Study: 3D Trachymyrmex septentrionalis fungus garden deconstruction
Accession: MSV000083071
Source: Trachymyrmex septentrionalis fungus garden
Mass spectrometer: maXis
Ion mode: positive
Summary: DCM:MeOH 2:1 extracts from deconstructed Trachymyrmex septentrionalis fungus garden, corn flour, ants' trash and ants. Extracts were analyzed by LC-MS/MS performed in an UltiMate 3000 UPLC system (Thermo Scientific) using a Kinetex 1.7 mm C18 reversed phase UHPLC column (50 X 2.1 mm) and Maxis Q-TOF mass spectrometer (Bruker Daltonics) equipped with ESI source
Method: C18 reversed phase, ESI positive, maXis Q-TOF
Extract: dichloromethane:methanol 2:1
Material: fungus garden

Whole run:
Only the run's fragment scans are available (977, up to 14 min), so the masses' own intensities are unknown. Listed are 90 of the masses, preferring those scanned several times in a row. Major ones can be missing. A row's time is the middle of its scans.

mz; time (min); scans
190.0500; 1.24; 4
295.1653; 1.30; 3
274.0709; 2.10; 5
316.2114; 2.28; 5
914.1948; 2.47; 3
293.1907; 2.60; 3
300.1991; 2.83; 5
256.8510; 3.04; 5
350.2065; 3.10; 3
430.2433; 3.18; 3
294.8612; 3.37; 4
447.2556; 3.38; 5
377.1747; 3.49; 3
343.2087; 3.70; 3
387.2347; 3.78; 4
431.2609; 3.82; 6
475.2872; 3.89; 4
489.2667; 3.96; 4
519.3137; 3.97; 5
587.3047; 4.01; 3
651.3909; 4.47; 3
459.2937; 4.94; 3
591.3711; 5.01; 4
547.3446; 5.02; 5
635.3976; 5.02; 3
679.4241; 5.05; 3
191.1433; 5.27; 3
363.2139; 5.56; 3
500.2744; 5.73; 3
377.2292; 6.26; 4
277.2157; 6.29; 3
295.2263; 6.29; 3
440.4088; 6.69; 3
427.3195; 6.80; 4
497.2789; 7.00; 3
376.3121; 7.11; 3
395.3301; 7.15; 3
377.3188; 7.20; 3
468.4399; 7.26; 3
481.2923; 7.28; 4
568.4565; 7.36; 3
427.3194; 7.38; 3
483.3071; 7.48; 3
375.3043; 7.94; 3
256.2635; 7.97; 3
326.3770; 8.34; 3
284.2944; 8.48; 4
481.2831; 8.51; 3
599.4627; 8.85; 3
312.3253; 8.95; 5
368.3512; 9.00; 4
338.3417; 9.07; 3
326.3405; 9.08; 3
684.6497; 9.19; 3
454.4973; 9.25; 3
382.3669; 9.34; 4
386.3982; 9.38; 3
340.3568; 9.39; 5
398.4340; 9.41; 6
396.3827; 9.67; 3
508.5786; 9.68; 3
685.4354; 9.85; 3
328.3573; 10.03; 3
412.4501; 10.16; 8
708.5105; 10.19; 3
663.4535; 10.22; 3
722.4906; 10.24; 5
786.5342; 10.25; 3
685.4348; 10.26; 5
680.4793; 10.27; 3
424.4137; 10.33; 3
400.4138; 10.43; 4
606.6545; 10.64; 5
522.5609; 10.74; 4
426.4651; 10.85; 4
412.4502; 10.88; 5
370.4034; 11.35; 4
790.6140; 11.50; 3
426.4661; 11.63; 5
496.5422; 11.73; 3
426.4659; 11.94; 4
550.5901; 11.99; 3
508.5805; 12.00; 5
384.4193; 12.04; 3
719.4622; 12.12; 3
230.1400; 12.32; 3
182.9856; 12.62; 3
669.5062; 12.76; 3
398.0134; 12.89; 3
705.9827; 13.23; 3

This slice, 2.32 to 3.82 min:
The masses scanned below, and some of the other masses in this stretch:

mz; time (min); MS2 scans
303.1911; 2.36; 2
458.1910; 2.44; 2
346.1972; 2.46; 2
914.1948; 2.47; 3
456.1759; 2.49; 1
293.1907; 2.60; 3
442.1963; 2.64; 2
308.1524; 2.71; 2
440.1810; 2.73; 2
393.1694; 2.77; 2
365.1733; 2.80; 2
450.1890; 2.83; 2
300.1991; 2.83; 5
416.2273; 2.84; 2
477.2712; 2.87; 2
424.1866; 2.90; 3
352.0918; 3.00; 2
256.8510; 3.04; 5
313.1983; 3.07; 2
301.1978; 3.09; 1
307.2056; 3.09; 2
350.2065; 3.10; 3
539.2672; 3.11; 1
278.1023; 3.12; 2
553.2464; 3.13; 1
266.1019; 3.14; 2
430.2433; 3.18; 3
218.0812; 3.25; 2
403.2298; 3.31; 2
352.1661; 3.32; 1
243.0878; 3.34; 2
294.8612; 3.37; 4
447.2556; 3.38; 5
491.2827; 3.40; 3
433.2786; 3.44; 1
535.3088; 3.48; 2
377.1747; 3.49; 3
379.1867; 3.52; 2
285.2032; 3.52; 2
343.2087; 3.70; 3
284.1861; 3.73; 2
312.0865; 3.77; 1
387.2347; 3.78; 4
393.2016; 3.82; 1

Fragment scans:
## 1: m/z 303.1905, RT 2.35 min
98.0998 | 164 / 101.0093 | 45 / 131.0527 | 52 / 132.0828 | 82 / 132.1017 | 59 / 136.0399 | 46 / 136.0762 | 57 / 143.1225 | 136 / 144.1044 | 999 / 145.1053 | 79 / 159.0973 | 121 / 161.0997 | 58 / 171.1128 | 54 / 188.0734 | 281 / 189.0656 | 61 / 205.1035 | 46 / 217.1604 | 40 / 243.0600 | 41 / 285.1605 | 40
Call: Ion formula C14H27N2O5+; adduct and structure open. A better scan would help confirm this. Much of the strong signal is not assigned to this ion.

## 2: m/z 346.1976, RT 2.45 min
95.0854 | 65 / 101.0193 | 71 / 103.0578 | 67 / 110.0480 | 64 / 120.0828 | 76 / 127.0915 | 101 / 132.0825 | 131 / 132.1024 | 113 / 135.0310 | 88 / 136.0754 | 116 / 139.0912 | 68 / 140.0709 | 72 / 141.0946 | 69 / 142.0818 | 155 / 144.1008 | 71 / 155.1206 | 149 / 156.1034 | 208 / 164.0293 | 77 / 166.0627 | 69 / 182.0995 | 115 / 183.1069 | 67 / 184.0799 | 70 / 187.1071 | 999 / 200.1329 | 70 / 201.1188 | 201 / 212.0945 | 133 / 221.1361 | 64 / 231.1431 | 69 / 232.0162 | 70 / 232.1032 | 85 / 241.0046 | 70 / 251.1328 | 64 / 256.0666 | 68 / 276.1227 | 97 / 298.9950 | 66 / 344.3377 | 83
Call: Ion formula probably C15H28N3O6+. A better scan would help confirm this.
Peaks:
95.0854 C7H11+
132.1024 C6H14NO2+
136.0754 C8H10NO+
140.0709 C7H10NO2+
156.1034 C8H14NO2+
187.1071 C8H15N2O3+
212.0945 C13H12N2O+•
Candidates for C15H27N3O6 [M+H]+, with the chance of each:
Asp-Val-Leu, CC(C)CC(NC(=O)C(NC(=O)C(N)CC(=O)O)C(C)C)C(=O)O (0.10)
Asp-Val-Ile, CCC(C)C(NC(=O)C(NC(=O)C(N)CC(=O)O)C(C)C)C(=O)O (0.08)
other (0.82)

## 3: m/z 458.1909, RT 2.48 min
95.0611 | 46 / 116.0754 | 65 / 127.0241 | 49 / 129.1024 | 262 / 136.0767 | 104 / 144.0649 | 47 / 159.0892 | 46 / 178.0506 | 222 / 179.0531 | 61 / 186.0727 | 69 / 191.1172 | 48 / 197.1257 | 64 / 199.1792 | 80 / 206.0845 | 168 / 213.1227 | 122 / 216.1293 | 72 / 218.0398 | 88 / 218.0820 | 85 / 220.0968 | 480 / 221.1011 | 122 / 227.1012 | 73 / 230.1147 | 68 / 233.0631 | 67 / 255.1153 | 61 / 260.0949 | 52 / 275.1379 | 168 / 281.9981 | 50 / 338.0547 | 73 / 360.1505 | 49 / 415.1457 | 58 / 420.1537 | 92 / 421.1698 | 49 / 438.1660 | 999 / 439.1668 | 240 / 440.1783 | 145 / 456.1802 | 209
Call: Ion formula probably C23H28N3O7+.

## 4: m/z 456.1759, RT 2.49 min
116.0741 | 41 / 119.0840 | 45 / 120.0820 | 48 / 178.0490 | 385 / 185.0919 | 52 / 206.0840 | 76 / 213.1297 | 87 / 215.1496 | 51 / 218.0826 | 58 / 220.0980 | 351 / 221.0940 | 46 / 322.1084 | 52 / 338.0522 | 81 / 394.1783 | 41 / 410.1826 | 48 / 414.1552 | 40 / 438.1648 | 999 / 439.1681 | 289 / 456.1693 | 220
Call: Ion formula probably C23H26N3O7+.
Peaks:
120.0820 C8H10N+
185.0919 C8H13N2O3+
218.0826 C12H12NO3+
220.0980 C12H14NO3+
221.0940 C11H13N2O3+
322.1084 C19H16NO4+
394.1783 C22H24N3O4+
414.1552 C22H24NO7+
438.1648 C23H24N3O6+

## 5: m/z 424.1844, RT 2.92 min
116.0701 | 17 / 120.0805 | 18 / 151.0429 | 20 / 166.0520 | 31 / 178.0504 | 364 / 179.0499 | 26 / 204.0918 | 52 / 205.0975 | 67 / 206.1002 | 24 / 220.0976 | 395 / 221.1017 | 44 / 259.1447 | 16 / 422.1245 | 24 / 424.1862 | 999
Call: C23H26N3O5+; most likely C23H25N3O5 as [M+H]+. No structure assigned.
Peaks:
116.0701 C5H10NO2+
120.0805 C8H10N+
178.0504 C9H8NO3+
179.0499 C13H7O+
205.0975 C11H13N2O2+
220.0976 C12H14NO3+
259.1447 C15H19N2O2+
424.1862 precursor

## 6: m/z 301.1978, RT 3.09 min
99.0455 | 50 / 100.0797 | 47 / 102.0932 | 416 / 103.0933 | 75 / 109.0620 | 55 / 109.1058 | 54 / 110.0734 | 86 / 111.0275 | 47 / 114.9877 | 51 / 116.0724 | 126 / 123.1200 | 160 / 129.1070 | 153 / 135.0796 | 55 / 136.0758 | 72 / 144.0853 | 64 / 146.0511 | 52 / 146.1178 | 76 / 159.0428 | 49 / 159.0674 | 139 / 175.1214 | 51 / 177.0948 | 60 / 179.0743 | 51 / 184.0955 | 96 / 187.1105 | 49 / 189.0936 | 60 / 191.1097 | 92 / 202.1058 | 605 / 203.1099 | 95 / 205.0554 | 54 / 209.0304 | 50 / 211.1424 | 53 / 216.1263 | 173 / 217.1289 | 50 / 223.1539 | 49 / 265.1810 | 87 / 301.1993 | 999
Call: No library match. No formula scored well. Fragments with one fitting formula: 99.0455 C5H7O2+.

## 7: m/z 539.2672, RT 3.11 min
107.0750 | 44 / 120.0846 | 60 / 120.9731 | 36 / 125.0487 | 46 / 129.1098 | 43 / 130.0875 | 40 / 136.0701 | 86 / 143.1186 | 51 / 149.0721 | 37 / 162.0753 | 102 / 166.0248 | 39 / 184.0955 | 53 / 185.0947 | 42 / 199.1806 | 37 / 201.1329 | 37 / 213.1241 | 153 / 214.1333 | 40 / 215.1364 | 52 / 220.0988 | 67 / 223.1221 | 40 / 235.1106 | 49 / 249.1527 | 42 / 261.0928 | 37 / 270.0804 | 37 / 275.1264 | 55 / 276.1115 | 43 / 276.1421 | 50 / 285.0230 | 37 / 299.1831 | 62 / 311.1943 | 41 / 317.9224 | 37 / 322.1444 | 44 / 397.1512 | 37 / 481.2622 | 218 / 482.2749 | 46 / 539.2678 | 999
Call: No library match. No formula scored well. Fragments with one fitting formula: 166.0248 C6H4N3O3+, 130.0875 C6H12NO2+.

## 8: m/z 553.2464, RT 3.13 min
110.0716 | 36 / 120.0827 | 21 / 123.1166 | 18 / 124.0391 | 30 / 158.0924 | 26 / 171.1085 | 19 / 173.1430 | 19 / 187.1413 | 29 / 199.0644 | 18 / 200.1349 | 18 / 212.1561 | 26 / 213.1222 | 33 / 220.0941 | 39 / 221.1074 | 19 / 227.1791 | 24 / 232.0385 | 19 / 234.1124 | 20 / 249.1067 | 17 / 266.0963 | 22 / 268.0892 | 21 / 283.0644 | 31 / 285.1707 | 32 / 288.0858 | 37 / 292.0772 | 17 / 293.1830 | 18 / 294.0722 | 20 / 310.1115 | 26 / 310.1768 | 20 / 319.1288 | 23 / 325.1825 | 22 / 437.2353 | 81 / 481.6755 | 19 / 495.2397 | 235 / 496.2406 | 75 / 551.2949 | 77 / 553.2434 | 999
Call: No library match. No formula scored well. Fragments with one fitting formula: 158.0924 C6H12N3O2+, 123.1166 C9H15+.

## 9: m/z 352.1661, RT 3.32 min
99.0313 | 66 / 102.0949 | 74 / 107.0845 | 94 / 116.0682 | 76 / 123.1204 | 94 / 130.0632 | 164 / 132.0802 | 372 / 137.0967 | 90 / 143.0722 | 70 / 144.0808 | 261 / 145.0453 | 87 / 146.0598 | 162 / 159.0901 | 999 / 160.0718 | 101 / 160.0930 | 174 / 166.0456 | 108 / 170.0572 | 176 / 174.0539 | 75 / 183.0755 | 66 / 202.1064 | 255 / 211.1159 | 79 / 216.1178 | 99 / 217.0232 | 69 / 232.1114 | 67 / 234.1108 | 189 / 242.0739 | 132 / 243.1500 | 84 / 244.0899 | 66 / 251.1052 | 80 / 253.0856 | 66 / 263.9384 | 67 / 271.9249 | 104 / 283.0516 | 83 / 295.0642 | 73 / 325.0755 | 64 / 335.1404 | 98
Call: Tentatively Trp-Phe, NC(Cc1c[nH]c2ccccc12)C(=O)NC(Cc1ccccc1)C(=O)O or a related isomer (C20H21N3O3, [M+H]+).
Peaks:
132.0802 C9H10N+
137.0967 C9H13O+
144.0808 C10H10N+
146.0598 C9H8NO+
160.0718 C5H10N3O3+
170.0572 C6H8N3O3+
232.1114 C17H14N+
242.0739 C18H10O+•
243.1500 C15H19N2O+
335.1404 C20H19N2O3+
Candidates for C20H21N3O3 [M+H]+, with the chance of each:
Trp-Phe, NC(Cc1c[nH]c2ccccc12)C(=O)NC(Cc1ccccc1)C(=O)O (0.21)
other (0.79)

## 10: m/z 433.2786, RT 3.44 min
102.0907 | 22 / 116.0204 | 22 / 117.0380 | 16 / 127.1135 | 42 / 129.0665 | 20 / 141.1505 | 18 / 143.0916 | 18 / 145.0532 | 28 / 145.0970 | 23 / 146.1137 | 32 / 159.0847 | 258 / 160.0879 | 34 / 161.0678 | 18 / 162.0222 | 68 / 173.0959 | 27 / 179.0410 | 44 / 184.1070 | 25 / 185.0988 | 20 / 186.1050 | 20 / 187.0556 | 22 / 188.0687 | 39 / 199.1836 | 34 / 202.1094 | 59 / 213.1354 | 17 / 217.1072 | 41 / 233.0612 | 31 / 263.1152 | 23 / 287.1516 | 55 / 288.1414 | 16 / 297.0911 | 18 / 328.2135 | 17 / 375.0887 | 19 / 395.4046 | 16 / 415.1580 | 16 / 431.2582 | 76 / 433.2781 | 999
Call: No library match. No formula scored well. Fragments with one fitting formula: 145.0970 C6H13N2O2+.

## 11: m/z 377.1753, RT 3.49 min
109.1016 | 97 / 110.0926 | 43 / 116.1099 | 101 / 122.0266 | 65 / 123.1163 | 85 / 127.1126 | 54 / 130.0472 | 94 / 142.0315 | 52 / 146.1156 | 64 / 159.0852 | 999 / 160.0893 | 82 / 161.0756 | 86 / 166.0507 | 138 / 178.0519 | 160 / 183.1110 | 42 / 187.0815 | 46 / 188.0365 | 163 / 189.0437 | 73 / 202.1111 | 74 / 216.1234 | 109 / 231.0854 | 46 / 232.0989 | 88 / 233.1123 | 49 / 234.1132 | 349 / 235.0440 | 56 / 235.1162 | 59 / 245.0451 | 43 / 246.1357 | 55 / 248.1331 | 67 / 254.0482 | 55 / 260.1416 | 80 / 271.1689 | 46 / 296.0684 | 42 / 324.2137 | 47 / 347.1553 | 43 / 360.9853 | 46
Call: C16H29N2O6S+; most likely C16H28N2O6S as [M+H]+. No structure assigned. Class: Carboxylic acids and derivatives. A better scan would help confirm this.
Peaks:
109.1016 C8H13+
122.0266 C3H8NO2S+
123.1163 C9H15+
127.1126 C8H15O+
142.0315 C6H8NOS+
159.0852 C8H15OS+
161.0756 C6H13N2OS+
166.0507 C8H8NO3+
216.1234 C10H18NO4+
231.0854 C14H15OS+
232.0989 C13H14NO3+
233.1123 C13H17N2S+
234.1132 C13H16NO3+
246.1357 C11H20NO5+
248.1331 C11H22NO3S+
Candidates for C16H28N2O6S [M+H]+, with the chance of each:
CCCCCC(=O)CCSCC(NC(=O)CCC(N)C(=O)O)C(=O)O (in silico) (0.15)
other (0.85)

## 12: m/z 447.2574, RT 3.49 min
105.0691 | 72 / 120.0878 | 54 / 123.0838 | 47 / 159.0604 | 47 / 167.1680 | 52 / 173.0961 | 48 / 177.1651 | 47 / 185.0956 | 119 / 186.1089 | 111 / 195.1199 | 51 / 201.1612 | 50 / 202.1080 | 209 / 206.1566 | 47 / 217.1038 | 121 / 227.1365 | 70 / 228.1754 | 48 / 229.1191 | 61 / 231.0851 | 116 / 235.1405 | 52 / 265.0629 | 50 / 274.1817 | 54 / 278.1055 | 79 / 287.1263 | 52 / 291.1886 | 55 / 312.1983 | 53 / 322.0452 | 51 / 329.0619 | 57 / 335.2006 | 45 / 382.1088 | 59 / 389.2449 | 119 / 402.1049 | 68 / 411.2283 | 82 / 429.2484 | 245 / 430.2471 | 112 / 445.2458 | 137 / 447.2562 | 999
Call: Ion formula probably C20H40NaO9+. A better scan would help confirm this.

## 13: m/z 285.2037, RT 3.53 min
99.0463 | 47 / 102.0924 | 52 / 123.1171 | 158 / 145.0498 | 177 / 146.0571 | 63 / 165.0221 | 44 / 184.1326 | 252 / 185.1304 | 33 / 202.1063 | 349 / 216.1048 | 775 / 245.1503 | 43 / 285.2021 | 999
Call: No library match. No formula scored well.

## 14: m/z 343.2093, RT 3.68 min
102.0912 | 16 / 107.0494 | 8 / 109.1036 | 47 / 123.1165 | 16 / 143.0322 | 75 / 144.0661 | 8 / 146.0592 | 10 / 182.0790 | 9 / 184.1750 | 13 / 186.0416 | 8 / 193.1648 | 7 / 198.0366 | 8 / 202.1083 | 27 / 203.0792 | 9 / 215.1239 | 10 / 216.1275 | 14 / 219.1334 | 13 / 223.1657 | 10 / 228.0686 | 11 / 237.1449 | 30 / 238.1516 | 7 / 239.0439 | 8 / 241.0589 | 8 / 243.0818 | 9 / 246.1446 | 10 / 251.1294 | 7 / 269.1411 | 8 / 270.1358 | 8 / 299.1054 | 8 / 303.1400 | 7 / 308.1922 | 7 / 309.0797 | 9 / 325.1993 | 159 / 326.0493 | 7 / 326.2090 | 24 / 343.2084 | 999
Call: C16H32NaO6+; most likely C16H32O6 as [M+Na]+. No structure assigned. A better scan would help confirm this.
Peaks:
107.0494 C7H7O+
123.1165 C9H15+
143.0322 C4H8NaO4+
325.1993 C16H30NaO5+
343.2084 precursor

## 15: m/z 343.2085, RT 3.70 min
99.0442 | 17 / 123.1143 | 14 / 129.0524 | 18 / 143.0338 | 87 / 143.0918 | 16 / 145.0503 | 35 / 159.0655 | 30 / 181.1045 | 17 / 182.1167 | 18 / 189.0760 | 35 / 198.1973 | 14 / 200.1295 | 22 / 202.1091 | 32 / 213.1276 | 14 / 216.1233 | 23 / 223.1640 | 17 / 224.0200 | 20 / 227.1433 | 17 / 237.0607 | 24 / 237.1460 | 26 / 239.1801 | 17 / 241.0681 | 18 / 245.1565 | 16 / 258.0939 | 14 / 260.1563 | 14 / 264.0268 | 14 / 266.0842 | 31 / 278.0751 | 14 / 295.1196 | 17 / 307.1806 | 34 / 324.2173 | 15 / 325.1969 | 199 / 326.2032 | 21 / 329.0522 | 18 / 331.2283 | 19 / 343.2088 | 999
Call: Ion formula C16H32NaO6+; adduct and structure open. A better scan would help confirm this.

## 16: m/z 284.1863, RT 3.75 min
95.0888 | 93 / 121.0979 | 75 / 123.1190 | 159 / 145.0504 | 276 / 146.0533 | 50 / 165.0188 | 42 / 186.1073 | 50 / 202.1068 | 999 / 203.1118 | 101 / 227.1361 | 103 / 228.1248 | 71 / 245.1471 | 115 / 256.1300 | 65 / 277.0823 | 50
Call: Ion formula probably C15H26NO4+.
Peaks:
145.0504 C6H9O4+
202.1068 C9H16NO4+
228.1248 C11H18NO4+

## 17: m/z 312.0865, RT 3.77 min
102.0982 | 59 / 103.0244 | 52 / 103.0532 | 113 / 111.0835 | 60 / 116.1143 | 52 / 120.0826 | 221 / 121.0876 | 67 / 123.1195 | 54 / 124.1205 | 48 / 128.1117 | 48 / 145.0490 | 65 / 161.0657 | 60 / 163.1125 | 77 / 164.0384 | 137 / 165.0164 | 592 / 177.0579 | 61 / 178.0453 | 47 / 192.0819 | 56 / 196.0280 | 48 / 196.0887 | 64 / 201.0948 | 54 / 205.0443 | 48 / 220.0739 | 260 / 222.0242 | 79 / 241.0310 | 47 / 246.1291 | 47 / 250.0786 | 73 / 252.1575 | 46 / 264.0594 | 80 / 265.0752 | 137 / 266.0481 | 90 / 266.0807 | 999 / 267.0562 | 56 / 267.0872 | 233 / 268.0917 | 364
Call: Ion formula probably C17H14NO5+.

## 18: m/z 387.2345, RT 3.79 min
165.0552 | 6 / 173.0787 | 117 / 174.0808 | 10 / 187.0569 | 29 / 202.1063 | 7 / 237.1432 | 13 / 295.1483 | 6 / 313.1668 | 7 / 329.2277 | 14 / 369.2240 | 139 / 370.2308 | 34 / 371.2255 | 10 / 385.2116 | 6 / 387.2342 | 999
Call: C18H36NaO7+; most likely C18H36O7 as [M+Na]+. No structure assigned. Class: Fatty Acyls. A better scan would help confirm this.
Peaks:
165.0552 C9H9O3+
173.0787 C6H14NaO4+
369.2240 C18H34NaO6+
387.2342 precursor
Candidates for C18H36O7 [M+Na]+, with the chance of each:
[(2R,3R,4R,5S)-2,3,4,5,6-pentahydroxyhexyl] dodecanoate, CCCCCCCCCCCC(=O)OCC(O)C(O)C(O)C(O)CO (0.14)
CCCCCCCCCCCC(=O)OC(CO)C(O)C(O)C(O)CO (0.13)
CCCCCCCCCCCC(=O)OC(C(O)CO)C(O)C(O)CO (0.05)
other (0.68)

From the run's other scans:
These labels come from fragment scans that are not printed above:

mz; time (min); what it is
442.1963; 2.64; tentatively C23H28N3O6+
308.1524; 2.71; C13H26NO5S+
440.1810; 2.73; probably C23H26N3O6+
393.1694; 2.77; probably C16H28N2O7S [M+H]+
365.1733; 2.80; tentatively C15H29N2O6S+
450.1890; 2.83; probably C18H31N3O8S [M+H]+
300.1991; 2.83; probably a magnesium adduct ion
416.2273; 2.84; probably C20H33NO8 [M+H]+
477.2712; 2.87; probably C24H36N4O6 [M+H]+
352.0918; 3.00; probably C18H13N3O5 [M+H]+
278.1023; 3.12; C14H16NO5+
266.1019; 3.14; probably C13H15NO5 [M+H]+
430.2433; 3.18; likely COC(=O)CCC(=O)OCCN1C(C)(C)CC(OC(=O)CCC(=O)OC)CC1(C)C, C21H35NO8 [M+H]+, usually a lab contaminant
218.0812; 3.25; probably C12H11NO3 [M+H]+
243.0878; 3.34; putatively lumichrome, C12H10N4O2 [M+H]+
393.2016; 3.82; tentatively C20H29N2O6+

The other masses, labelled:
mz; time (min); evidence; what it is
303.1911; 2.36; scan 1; probably C14H27N2O5+ (the spectrum may be mixed)
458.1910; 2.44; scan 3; tentatively C23H28N3O7+
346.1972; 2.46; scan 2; tentatively C15H28N3O6+
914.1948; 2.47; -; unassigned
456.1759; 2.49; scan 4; tentatively C23H26N3O7+
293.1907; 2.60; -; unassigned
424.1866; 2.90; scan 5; probably C23H25N3O5 [M+H]+
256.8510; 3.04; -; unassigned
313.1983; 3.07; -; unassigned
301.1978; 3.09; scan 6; unassigned
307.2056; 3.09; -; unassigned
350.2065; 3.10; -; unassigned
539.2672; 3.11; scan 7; unassigned
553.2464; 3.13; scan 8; unassigned
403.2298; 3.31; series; probably a PEG-type polymer or detergent, one of a series with steps of C2H4O
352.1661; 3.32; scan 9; tentatively Trp-Phe or an isomer, C20H21N3O3 [M+H]+
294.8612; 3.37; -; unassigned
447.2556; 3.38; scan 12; tentatively C20H40NaO9+, in a PEG-type series, so probably a contaminant
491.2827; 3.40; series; probably a PEG-type polymer or detergent, one of a series with steps of C2H4O
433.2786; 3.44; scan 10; unassigned
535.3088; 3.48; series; probably a PEG-type polymer or detergent, one of a series with steps of C2H4O
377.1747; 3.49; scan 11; probably C16H28N2O6S [M+H]+
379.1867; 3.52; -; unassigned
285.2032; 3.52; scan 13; unassigned
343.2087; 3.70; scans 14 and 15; probably C16H32O6 [M+Na]+, in a PEG-type series, so probably a contaminant
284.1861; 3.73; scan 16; tentatively C15H26NO4+
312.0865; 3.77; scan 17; tentatively C17H14NO5+
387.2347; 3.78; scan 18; probably C18H36O7 [M+Na]+, in a PEG-type series, so probably a contaminant